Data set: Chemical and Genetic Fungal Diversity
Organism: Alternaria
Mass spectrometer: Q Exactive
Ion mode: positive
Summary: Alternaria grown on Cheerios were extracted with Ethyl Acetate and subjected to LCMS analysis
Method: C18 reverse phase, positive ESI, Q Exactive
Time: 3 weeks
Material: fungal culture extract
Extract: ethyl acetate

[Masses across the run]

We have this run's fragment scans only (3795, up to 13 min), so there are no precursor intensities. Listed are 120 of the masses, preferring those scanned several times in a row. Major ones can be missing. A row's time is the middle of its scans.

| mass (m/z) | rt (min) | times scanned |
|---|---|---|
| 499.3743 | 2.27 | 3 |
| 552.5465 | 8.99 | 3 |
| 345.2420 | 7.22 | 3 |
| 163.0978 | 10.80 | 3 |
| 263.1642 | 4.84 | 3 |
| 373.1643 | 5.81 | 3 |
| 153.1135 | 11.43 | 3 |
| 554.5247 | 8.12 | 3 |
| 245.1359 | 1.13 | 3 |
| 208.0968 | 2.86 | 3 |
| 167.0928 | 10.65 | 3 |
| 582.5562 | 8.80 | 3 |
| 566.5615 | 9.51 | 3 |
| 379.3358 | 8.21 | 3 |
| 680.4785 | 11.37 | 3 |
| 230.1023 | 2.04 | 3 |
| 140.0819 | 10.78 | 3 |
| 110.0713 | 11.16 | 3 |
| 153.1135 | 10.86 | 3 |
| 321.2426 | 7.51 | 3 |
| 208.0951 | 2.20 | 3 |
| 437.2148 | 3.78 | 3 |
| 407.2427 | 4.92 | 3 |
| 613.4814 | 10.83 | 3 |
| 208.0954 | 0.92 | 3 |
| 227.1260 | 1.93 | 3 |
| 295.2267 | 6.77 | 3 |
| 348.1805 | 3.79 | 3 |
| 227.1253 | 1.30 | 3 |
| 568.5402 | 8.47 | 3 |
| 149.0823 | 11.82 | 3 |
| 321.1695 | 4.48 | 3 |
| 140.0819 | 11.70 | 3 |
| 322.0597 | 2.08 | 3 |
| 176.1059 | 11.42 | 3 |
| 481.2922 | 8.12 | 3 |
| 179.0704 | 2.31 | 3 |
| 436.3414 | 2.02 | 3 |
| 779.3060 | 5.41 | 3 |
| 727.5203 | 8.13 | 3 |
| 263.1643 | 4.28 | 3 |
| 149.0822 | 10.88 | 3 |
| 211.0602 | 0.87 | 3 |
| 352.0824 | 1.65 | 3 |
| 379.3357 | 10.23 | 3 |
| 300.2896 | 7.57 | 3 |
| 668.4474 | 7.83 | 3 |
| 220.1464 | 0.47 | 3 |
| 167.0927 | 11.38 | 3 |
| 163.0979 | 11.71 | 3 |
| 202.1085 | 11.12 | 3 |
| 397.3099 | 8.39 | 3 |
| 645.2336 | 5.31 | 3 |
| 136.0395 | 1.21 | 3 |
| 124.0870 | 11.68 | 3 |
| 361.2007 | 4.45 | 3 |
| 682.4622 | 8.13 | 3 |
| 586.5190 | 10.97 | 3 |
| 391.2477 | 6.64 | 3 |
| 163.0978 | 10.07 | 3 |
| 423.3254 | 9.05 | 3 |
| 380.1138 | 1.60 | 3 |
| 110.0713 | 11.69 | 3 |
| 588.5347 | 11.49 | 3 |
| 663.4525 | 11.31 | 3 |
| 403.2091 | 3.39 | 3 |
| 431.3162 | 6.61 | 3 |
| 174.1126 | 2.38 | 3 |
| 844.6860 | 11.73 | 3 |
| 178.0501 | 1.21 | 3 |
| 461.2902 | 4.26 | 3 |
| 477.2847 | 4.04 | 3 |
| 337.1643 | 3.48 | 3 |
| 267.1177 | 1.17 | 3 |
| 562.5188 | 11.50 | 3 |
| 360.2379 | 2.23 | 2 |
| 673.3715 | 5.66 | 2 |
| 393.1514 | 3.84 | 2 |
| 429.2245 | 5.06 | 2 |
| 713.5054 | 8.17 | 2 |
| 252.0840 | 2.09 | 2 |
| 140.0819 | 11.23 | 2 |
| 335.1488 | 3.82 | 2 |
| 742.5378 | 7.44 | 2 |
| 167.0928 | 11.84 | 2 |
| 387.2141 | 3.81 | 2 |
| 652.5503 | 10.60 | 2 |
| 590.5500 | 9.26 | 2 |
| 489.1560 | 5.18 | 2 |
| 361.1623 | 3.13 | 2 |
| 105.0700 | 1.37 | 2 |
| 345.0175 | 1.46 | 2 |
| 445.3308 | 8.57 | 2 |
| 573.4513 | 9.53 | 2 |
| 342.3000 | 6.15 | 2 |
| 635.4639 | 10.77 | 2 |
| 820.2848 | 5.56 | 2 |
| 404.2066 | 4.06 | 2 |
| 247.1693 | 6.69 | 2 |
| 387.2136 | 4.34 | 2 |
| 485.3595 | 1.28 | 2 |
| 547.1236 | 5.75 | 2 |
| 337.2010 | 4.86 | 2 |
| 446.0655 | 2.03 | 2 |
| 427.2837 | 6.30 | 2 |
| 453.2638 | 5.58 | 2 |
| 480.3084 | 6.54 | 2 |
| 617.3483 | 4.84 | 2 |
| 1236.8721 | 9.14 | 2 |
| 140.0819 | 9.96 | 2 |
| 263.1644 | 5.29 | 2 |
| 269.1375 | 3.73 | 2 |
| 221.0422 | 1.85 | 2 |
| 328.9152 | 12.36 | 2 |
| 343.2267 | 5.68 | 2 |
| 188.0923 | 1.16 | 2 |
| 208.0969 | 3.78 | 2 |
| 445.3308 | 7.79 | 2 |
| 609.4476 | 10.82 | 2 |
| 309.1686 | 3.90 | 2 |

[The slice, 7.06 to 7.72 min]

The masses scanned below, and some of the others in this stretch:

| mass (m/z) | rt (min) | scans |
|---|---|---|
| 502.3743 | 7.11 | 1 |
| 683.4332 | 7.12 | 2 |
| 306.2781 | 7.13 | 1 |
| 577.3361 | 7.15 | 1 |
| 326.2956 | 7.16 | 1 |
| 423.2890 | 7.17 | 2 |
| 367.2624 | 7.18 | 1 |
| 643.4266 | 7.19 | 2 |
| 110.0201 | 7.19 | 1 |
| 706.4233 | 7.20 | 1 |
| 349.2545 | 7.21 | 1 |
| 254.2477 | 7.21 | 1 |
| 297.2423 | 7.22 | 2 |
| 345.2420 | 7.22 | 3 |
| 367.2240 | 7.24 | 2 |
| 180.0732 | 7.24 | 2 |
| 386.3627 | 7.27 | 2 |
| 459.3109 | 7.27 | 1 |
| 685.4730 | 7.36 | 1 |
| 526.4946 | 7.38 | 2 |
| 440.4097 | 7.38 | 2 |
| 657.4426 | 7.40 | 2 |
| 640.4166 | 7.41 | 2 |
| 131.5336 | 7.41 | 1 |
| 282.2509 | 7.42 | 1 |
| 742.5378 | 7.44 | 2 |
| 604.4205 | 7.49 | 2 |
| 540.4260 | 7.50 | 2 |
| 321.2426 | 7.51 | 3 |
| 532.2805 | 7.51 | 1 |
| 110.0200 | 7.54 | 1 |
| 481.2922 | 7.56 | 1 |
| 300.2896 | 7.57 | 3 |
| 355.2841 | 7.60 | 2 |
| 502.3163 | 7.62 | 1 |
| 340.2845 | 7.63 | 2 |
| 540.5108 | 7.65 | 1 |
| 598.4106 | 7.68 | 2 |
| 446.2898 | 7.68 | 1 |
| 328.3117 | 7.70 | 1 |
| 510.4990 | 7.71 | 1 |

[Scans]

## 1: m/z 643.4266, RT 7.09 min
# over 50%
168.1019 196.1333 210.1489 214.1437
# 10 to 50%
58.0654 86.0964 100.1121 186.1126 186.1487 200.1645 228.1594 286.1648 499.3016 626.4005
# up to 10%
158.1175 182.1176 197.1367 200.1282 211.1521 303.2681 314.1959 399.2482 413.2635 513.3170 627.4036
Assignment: Tentatively CCC(C)C1C(=O)OC(C(C)C)C(=O)N(C)C(C(C)CC)C(=O)OC(C)C(=O)N(C)C(C(C)CC)C(=O)OC(C)C(=O)N1C or a related isomer (C32H55N3O9, [M+NH4]+).
Peaks: 58.0654 = C3H8N+ | 86.0964 = C5H12N+ | 100.1121 = C6H14N+ | 158.1175 = C8H16NO2+ | 168.1019 = C9H14NO2+ | 182.1176 = C10H16NO2+ | 186.1126 = C9H16NO3+ | 186.1487 = C10H20NO2+ | 196.1333 = C11H18NO2+ | 200.1282 = C10H18NO3+ | 200.1645 = C11H22NO2+ | 210.1489 = C12H20NO2+ | 214.1437 = C11H20NO3+ | 228.1594 = C12H22NO3+ | 286.1648 = C14H24NO5+ | 303.2681 = C21H35O+ | 314.1959 = C16H28NO5+ | 399.2482 = C20H35N2O6+ | 413.2635 = C21H37N2O6+ | 499.3016 = C25H43N2O8+ (C7H16N2O lost) | 513.3170 = C26H45N2O8+ (C6H14N2O lost) | 626.4005 = C32H56N3O9+ (NH3 lost)

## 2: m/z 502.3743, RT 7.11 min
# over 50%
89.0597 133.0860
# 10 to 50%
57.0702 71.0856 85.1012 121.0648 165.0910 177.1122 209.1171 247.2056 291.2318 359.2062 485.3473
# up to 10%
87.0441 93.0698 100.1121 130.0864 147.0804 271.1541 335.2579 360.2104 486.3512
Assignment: Likely formula C27H48O7 ([M+NH4]+, ion C27H52NO7+). Class: Benzene and substituted derivatives.
Ranked candidates for C27H48O7 [M+NH4]+: CCCCCCC(C)(C)c1ccc(OCCOCCOCCOCCOCCOCCO)cc1 21% | CCCCCCCCCc1ccc(OCCOCCOCCOCCOCCOCCO)cc1 14% | none of these 65%
Peaks: 57.0702 = C4H9+ | 71.0856 = C5H11+ | 85.1012 = C6H13+ | 87.0441 = C4H7O2+ | 93.0698 = C7H9+ | 121.0648 = C8H9O+ | 147.0804 = C10H11O+ | 165.0910 = C10H13O2+ | 209.1171 = C12H17O3+ | 247.2056 = C17H27O+ | 271.1541 = C14H23O5+ | 359.2062 = C18H31O7+ (C9H21N lost) | 485.3473 = C27H49O7+ (NH3 lost)

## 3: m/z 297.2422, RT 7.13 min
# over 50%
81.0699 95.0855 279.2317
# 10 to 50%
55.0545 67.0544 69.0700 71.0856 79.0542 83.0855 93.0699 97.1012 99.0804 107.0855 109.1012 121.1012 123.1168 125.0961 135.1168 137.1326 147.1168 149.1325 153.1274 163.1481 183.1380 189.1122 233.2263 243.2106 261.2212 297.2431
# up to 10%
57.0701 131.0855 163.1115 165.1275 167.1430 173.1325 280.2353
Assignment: A weak lead: FA 18:1;O2, C18H34O4, [M+H-H2O]+.
Peaks: 55.0545 = C4H7+ | 57.0701 = C4H9+ | 67.0544 = C5H7+ | 69.0700 = C5H9+ | 71.0856 = C5H11+ | 79.0542 = C6H7+ | 81.0699 = C6H9+ | 83.0855 = C6H11+ | 93.0699 = C7H9+ | 95.0855 = C7H11+ | 97.1012 = C7H13+ | 99.0804 = C6H11O+ (C12H22O2 lost) | 107.0855 = C8H11+ (C10H22O3 lost) | 109.1012 = C8H13+ (C10H20O3 lost) | 123.1168 = C9H15+ (C9H18O3 lost) | 125.0961 = C8H13O+ (C10H20O2 lost) | 131.0855 = C10H11+ | 135.1168 = C10H15+ (C8H18O3 lost) | 137.1326 = C10H17+ (C8H16O3 lost) | 147.1168 = C11H15+ | 149.1325 = C11H17+ (C7H16O3 lost) | 153.1274 = C10H17O+ (C8H16O2 lost) | 163.1115 = C11H15O+ | 163.1481 = C12H19+ (C6H14O3 lost) | 165.1275 = C11H17O+ (C7H16O2 lost) | 167.1430 = C11H19O+ (C7H14O2 lost) | 183.1380 = C11H19O2+ (C7H14O lost) | 233.2263 = C17H29+ (CH2O2 + H2O lost) | 243.2106 = C18H27+ (3 H2O lost) | 261.2212 = C18H29O+ (2 H2O lost) | 279.2317 = C18H31O2+ (H2O lost) | 297.2431 = C18H33O3+ precursor

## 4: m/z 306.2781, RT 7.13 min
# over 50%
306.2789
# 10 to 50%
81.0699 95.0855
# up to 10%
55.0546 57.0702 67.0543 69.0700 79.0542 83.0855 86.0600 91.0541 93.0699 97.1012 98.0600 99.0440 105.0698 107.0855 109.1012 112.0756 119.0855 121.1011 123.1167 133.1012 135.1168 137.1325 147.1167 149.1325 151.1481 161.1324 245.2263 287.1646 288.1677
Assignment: Tentative composition C20H36NO+.
Peaks: 55.0546 = C4H7+ | 57.0702 = C4H9+ | 67.0543 = C5H7+ | 69.0700 = C5H9+ | 79.0542 = C6H7+ | 81.0699 = C6H9+ | 83.0855 = C6H11+ | 86.0600 = C4H8NO+ | 91.0541 = C7H7+ | 93.0699 = C7H9+ | 95.0855 = C7H11+ | 97.1012 = C7H13+ | 98.0600 = C5H8NO+ | 105.0698 = C8H9+ | 107.0855 = C8H11+ (C12H25NO lost) | 109.1012 = C8H13+ (C12H23NO lost) | 112.0756 = C6H10NO+ (C14H26 lost) | 119.0855 = C9H11+ (C11H25NO lost) | 123.1167 = C9H15+ (C11H21NO lost) | 133.1012 = C10H13+ (C10H23NO lost) | 135.1168 = C10H15+ (C10H21NO lost) | 137.1325 = C10H17+ (C10H19NO lost) | 147.1167 = C11H15+ (C9H21NO lost) | 149.1325 = C11H17+ (C9H19NO lost) | 151.1481 = C11H19+ (C9H17NO lost) | 161.1324 = C12H17+ (C8H19NO lost) | 245.2263 = C18H29+ (C2H7NO lost) | 306.2789 = C20H36NO+ precursor

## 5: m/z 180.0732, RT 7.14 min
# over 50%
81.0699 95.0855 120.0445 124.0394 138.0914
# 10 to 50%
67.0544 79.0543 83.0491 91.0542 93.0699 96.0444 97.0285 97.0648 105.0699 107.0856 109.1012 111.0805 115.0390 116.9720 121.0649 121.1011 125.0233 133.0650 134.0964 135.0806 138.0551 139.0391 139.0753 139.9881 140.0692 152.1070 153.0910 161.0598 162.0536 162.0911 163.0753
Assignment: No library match. No confident formula. By mass alone: 134.0964 C9H12N+, 107.0856 C8H11+, 105.0699 C8H9+, 97.0285 C5H5O2+, 96.0444 C5H6NO+, 83.0491 C5H7O+.

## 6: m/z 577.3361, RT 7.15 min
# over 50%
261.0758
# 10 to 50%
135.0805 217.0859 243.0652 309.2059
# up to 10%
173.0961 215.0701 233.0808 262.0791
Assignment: Likely formula C30H50O9 ([M+Na]+, ion C30H50NaO9+). This scan alone may not settle the call.
Peaks: 135.0805 = C9H11O+ | 173.0961 = C12H13O+ | 215.0701 = C13H11O3+ | 217.0859 = C13H13O3+ | 233.0808 = C13H13O4+ | 243.0652 = C14H11O4+ | 261.0758 = C14H13O5+ | 309.2059 = C18H29O4+

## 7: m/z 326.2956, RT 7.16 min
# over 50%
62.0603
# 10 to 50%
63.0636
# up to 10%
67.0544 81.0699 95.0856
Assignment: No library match. No confident formula. By mass alone: 95.0856 C7H11+, 81.0699 C6H9+, 67.0544 C5H7+, 62.0603 C2H8NO+.

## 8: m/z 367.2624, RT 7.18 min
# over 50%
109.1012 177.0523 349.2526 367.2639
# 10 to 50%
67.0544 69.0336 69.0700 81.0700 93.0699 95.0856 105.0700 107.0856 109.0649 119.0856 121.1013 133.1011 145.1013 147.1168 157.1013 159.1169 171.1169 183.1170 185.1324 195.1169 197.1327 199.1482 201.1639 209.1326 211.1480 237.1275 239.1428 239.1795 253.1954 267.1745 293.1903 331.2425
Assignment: The ion is C25H35O2+. Class: Prenol lipids.
Peaks: 67.0544 = C5H7+ | 69.0336 = C4H5O+ | 69.0700 = C5H9+ | 81.0700 = C6H9+ | 93.0699 = C7H9+ | 95.0856 = C7H11+ | 105.0700 = C8H9+ | 107.0856 = C8H11+ | 109.0649 = C7H9O+ | 109.1012 = C8H13+ | 119.0856 = C9H11+ | 133.1011 = C10H13+ | 145.1013 = C11H13+ | 147.1168 = C11H15+ | 157.1013 = C12H13+ | 159.1169 = C12H15+ | 171.1169 = C13H15+ (C12H20O2 lost) | 183.1170 = C14H15+ (C11H20O2 lost) | 185.1324 = C14H17+ (C11H18O2 lost) | 195.1169 = C15H15+ (C10H20O2 lost) | 197.1327 = C15H17+ (C10H18O2 lost) | 199.1482 = C15H19+ (C10H16O2 lost) | 201.1639 = C15H21+ (C10H14O2 lost) | 209.1326 = C16H17+ (C9H18O2 lost) | 211.1480 = C16H19+ (C9H16O2 lost) | 237.1275 = C17H17O+ (C8H18O lost) | 239.1428 = C17H19O+ (C8H16O lost) | 239.1795 = C18H23+ (C7H12O2 lost) | 253.1954 = C19H25+ (C6H10O2 lost) | 267.1745 = C19H23O+ (C6H12O lost) | 293.1903 = C21H25O+ (C4H10O lost) | 331.2425 = C25H31+ (2 H2O lost) | 349.2526 = C25H33O+ (H2O lost) | 367.2639 = C25H35O2+ precursor

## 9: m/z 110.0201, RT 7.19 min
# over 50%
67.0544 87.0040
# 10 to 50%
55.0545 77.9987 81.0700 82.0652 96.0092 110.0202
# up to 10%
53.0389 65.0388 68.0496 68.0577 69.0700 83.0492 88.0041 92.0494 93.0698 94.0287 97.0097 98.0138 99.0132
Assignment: Reads as inorganic or metal-containing ion. This scan alone may not settle the call.

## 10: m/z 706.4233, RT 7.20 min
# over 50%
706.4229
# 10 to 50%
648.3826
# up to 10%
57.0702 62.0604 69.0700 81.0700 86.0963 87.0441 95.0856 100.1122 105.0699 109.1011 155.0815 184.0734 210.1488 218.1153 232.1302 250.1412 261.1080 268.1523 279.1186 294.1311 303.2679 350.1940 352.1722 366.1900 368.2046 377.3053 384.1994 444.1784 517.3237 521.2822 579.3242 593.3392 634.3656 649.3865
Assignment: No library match. No confident formula. By mass alone: 155.0815 C7H11N2O2+, 109.1011 C8H13+, 105.0699 C8H9+, 100.1122 C6H14N+, 95.0856 C7H11+, 87.0441 C4H7O2+, 86.0963 C5H12N+, 81.0700 C6H9+, 69.0700 C5H9+, 62.0604 C2H8NO+, 57.0702 C4H9+.

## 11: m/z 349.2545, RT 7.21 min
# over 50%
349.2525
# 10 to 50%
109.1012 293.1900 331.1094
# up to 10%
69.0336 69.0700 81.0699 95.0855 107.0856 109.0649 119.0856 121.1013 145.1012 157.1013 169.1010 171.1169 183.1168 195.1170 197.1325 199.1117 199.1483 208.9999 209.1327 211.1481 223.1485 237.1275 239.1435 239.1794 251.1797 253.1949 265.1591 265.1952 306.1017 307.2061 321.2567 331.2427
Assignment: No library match. No confident formula. By mass alone: 171.1169 C13H15+, 157.1013 C12H13+, 145.1012 C11H13+, 119.0856 C9H11+, 109.1012 C8H13+, 109.0649 C7H9O+, 107.0856 C8H11+, 95.0855 C7H11+, 81.0699 C6H9+, 69.0700 C5H9+, 69.0336 C4H5O+.

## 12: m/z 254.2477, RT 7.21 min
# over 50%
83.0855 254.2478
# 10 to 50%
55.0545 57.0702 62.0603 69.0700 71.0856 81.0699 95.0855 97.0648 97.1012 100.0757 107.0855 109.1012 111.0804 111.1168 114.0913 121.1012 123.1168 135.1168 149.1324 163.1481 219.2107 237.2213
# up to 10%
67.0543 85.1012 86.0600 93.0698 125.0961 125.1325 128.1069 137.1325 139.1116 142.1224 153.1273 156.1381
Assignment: Likely formula C16H31NO ([M+H]+, ion C16H32NO+).
Peaks: 55.0545 = C4H7+ (C12H25NO lost) | 57.0702 = C4H9+ (C12H23NO lost) | 62.0603 = C2H8NO+ (C14H24 lost) | 67.0543 = C5H7+ (C11H25NO lost) | 69.0700 = C5H9+ (C11H23NO lost) | 71.0856 = C5H11+ (C11H21NO lost) | 81.0699 = C6H9+ (C10H23NO lost) | 83.0855 = C6H11+ (C10H21NO lost) | 85.1012 = C6H13+ (C10H19NO lost) | 86.0600 = C4H8NO+ (C12H24 lost) | 93.0698 = C7H9+ | 95.0855 = C7H11+ (C9H21NO lost) | 97.0648 = C6H9O+ (C10H23N lost) | 97.1012 = C7H13+ (C9H19NO lost) | 100.0757 = C5H10NO+ (C11H22 lost) | 107.0855 = C8H11+ | 109.1012 = C8H13+ (C8H19NO lost) | 111.0804 = C7H11O+ (C9H21N lost) | 111.1168 = C8H15+ (C8H17NO lost) | 114.0913 = C6H12NO+ (C10H20 lost) | 123.1168 = C9H15+ (C7H17NO lost) | 125.0961 = C8H13O+ (C8H19N lost) | 125.1325 = C9H17+ (C7H15NO lost) | 128.1069 = C7H14NO+ (C9H18 lost) | 135.1168 = C10H15+ | 137.1325 = C10H17+ (C6H15NO lost) | 139.1116 = C9H15O+ (C7H17N lost) | 142.1224 = C8H16NO+ (C8H16 lost) | 153.1273 = C10H17O+ (C6H15N lost) | 156.1381 = C9H18NO+ (C7H14 lost) | 219.2107 = C16H27+ (H2O + NH3 lost) | 237.2213 = C16H29O+ (NH3 lost) | 254.2478 = C16H32NO+ precursor

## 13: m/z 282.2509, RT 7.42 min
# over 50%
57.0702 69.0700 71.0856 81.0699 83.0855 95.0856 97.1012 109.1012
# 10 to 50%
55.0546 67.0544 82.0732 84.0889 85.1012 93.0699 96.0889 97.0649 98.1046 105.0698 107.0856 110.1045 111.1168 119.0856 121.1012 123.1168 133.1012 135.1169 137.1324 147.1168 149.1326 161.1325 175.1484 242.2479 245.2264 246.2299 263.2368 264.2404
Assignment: Tentative composition C18H33O2+. The selected precursor is its M+1 isotope peak.

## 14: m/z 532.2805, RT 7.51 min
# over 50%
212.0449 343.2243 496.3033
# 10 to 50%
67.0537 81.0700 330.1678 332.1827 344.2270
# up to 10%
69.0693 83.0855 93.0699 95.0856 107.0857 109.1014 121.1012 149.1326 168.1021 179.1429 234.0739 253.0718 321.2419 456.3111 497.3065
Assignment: Tentative composition C28H44ClNNaO5+.
Peaks: 67.0537 = C5H7+ | 69.0693 = C5H9+ | 81.0700 = C6H9+ | 83.0855 = C6H11+ | 93.0699 = C7H9+ | 95.0856 = C7H11+ | 107.0857 = C8H11+ | 109.1014 = C8H13+ | 149.1326 = C11H17+ | 168.1021 = C9H14NO2+ | 179.1429 = C12H19O+ | 212.0449 = C8H12ClNNaO2+ | 234.0739 = C10H13NNaO4+ | 321.2419 = C20H33O3+ | 330.1678 = C17H25NNaO4+ | 332.1827 = C17H27NNaO4+ | 343.2243 = C20H32NaO3+ (C8H12ClNO2 lost) | 456.3111 = C28H42NO4+ | 496.3033 = C28H43NNaO5+ (HCl lost)

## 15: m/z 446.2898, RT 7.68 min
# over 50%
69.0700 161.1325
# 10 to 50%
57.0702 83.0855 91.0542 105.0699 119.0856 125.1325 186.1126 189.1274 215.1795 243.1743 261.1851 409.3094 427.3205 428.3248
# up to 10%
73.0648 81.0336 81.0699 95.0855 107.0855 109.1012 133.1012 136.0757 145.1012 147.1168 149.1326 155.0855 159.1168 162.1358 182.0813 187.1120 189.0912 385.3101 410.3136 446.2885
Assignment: Likely formula C26H39NO5 ([M+H]+, ion C26H40NO5+).
Peaks: 57.0702 = C4H9+ | 69.0700 = C5H9+ | 73.0648 = C4H9O+ | 81.0336 = C5H5O+ | 81.0699 = C6H9+ | 83.0855 = C6H11+ | 91.0542 = C7H7+ | 95.0855 = C7H11+ | 105.0699 = C8H9+ | 107.0855 = C8H11+ | 109.1012 = C8H13+ | 119.0856 = C9H11+ | 125.1325 = C9H17+ | 133.1012 = C10H13+ | 136.0757 = C8H10NO+ | 145.1012 = C11H13+ | 147.1168 = C11H15+ | 149.1326 = C11H17+ | 155.0855 = C12H11+ | 159.1168 = C12H15+ | 161.1325 = C12H17+ | 182.0813 = C9H12NO3+ | 186.1126 = C9H16NO3+ | 187.1120 = C13H15O+ | 189.0912 = C12H13O2+ | 189.1274 = C13H17O+ | 215.1795 = C16H23+ | 243.1743 = C17H23O+ | 261.1851 = C17H25O2+ (C9H15NO3 lost) | 446.2885 = C26H40NO5+ precursor

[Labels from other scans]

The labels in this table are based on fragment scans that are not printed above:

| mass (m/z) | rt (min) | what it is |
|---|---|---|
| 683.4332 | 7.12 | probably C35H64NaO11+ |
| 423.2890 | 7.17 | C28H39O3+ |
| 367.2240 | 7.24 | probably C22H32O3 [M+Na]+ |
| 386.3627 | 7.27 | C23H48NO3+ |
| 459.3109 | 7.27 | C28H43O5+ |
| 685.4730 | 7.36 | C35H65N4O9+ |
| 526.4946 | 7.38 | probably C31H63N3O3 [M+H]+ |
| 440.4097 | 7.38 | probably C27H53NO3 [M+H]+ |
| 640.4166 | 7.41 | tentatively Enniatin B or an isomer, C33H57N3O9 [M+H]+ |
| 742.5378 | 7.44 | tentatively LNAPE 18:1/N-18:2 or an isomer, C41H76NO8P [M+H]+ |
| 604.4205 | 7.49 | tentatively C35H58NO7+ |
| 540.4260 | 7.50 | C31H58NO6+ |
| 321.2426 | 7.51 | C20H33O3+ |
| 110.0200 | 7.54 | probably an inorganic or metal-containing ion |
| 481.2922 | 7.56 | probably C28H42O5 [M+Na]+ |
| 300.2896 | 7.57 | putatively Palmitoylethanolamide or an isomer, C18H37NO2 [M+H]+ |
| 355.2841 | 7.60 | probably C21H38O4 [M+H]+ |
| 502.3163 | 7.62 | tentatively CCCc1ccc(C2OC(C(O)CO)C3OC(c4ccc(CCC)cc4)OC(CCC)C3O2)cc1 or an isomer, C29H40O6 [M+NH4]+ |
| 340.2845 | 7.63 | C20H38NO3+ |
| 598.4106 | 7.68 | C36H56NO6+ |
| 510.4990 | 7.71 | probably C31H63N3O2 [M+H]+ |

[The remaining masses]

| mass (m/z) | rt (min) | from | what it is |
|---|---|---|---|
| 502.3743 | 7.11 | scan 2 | probably C27H48O7 [M+NH4]+ |
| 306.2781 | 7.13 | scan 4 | tentatively C20H36NO+ |
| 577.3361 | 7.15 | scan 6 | probably C30H50O9 [M+Na]+ |
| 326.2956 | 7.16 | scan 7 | unassigned |
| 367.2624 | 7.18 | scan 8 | C25H35O2+ |
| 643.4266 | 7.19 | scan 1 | tentatively CCC(C)C1C(=O)OC(C(C)C)C(=O)N(C)C(C(C)CC)C(=O)OC(C)C(=O)N(C)C(C(C)CC)C(=O)OC(C)C(=O)N1C or an isomer, C32H55N3O9 [M+NH4]+ |
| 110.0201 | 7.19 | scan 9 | probably an inorganic or metal-containing ion |
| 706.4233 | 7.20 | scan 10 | unassigned |
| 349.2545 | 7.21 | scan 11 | unassigned |
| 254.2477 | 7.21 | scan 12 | probably C16H31NO [M+H]+ |
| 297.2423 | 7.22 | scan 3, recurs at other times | tentatively FA 18:1;O2, C18H34O4 [M+H-H2O]+ (perhaps background, or a peak's tail) |
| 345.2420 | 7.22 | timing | probably [M+H]+ of the molecule that gives 367.2240 (C22H32O3) |
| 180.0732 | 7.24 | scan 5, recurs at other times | unassigned (perhaps background, or a peak's tail) |
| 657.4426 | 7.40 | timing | probably [M+NH4]+ of the molecule that gives 640.4166 (tentatively Enniatin B or an isomer) |
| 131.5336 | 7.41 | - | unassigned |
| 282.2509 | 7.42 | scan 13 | perhaps an isotope peak of C18H33O2+ |
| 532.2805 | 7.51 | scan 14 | tentatively C28H44ClNNaO5+ |
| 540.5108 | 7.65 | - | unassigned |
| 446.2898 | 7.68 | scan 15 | probably C26H39NO5 [M+H]+ |
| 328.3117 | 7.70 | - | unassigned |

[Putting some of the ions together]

- At 7.24 min, 2 masses probably come from one molecule, C22H32O3: 367.2240 [M+Na]+ and 345.2420 [M+H]+.
- At 7.41 min, 2 masses probably come from one molecule, tentatively Enniatin B or an isomer (C33H57N3O9): 640.4166 [M+H]+ and 657.4426 [M+NH4]+.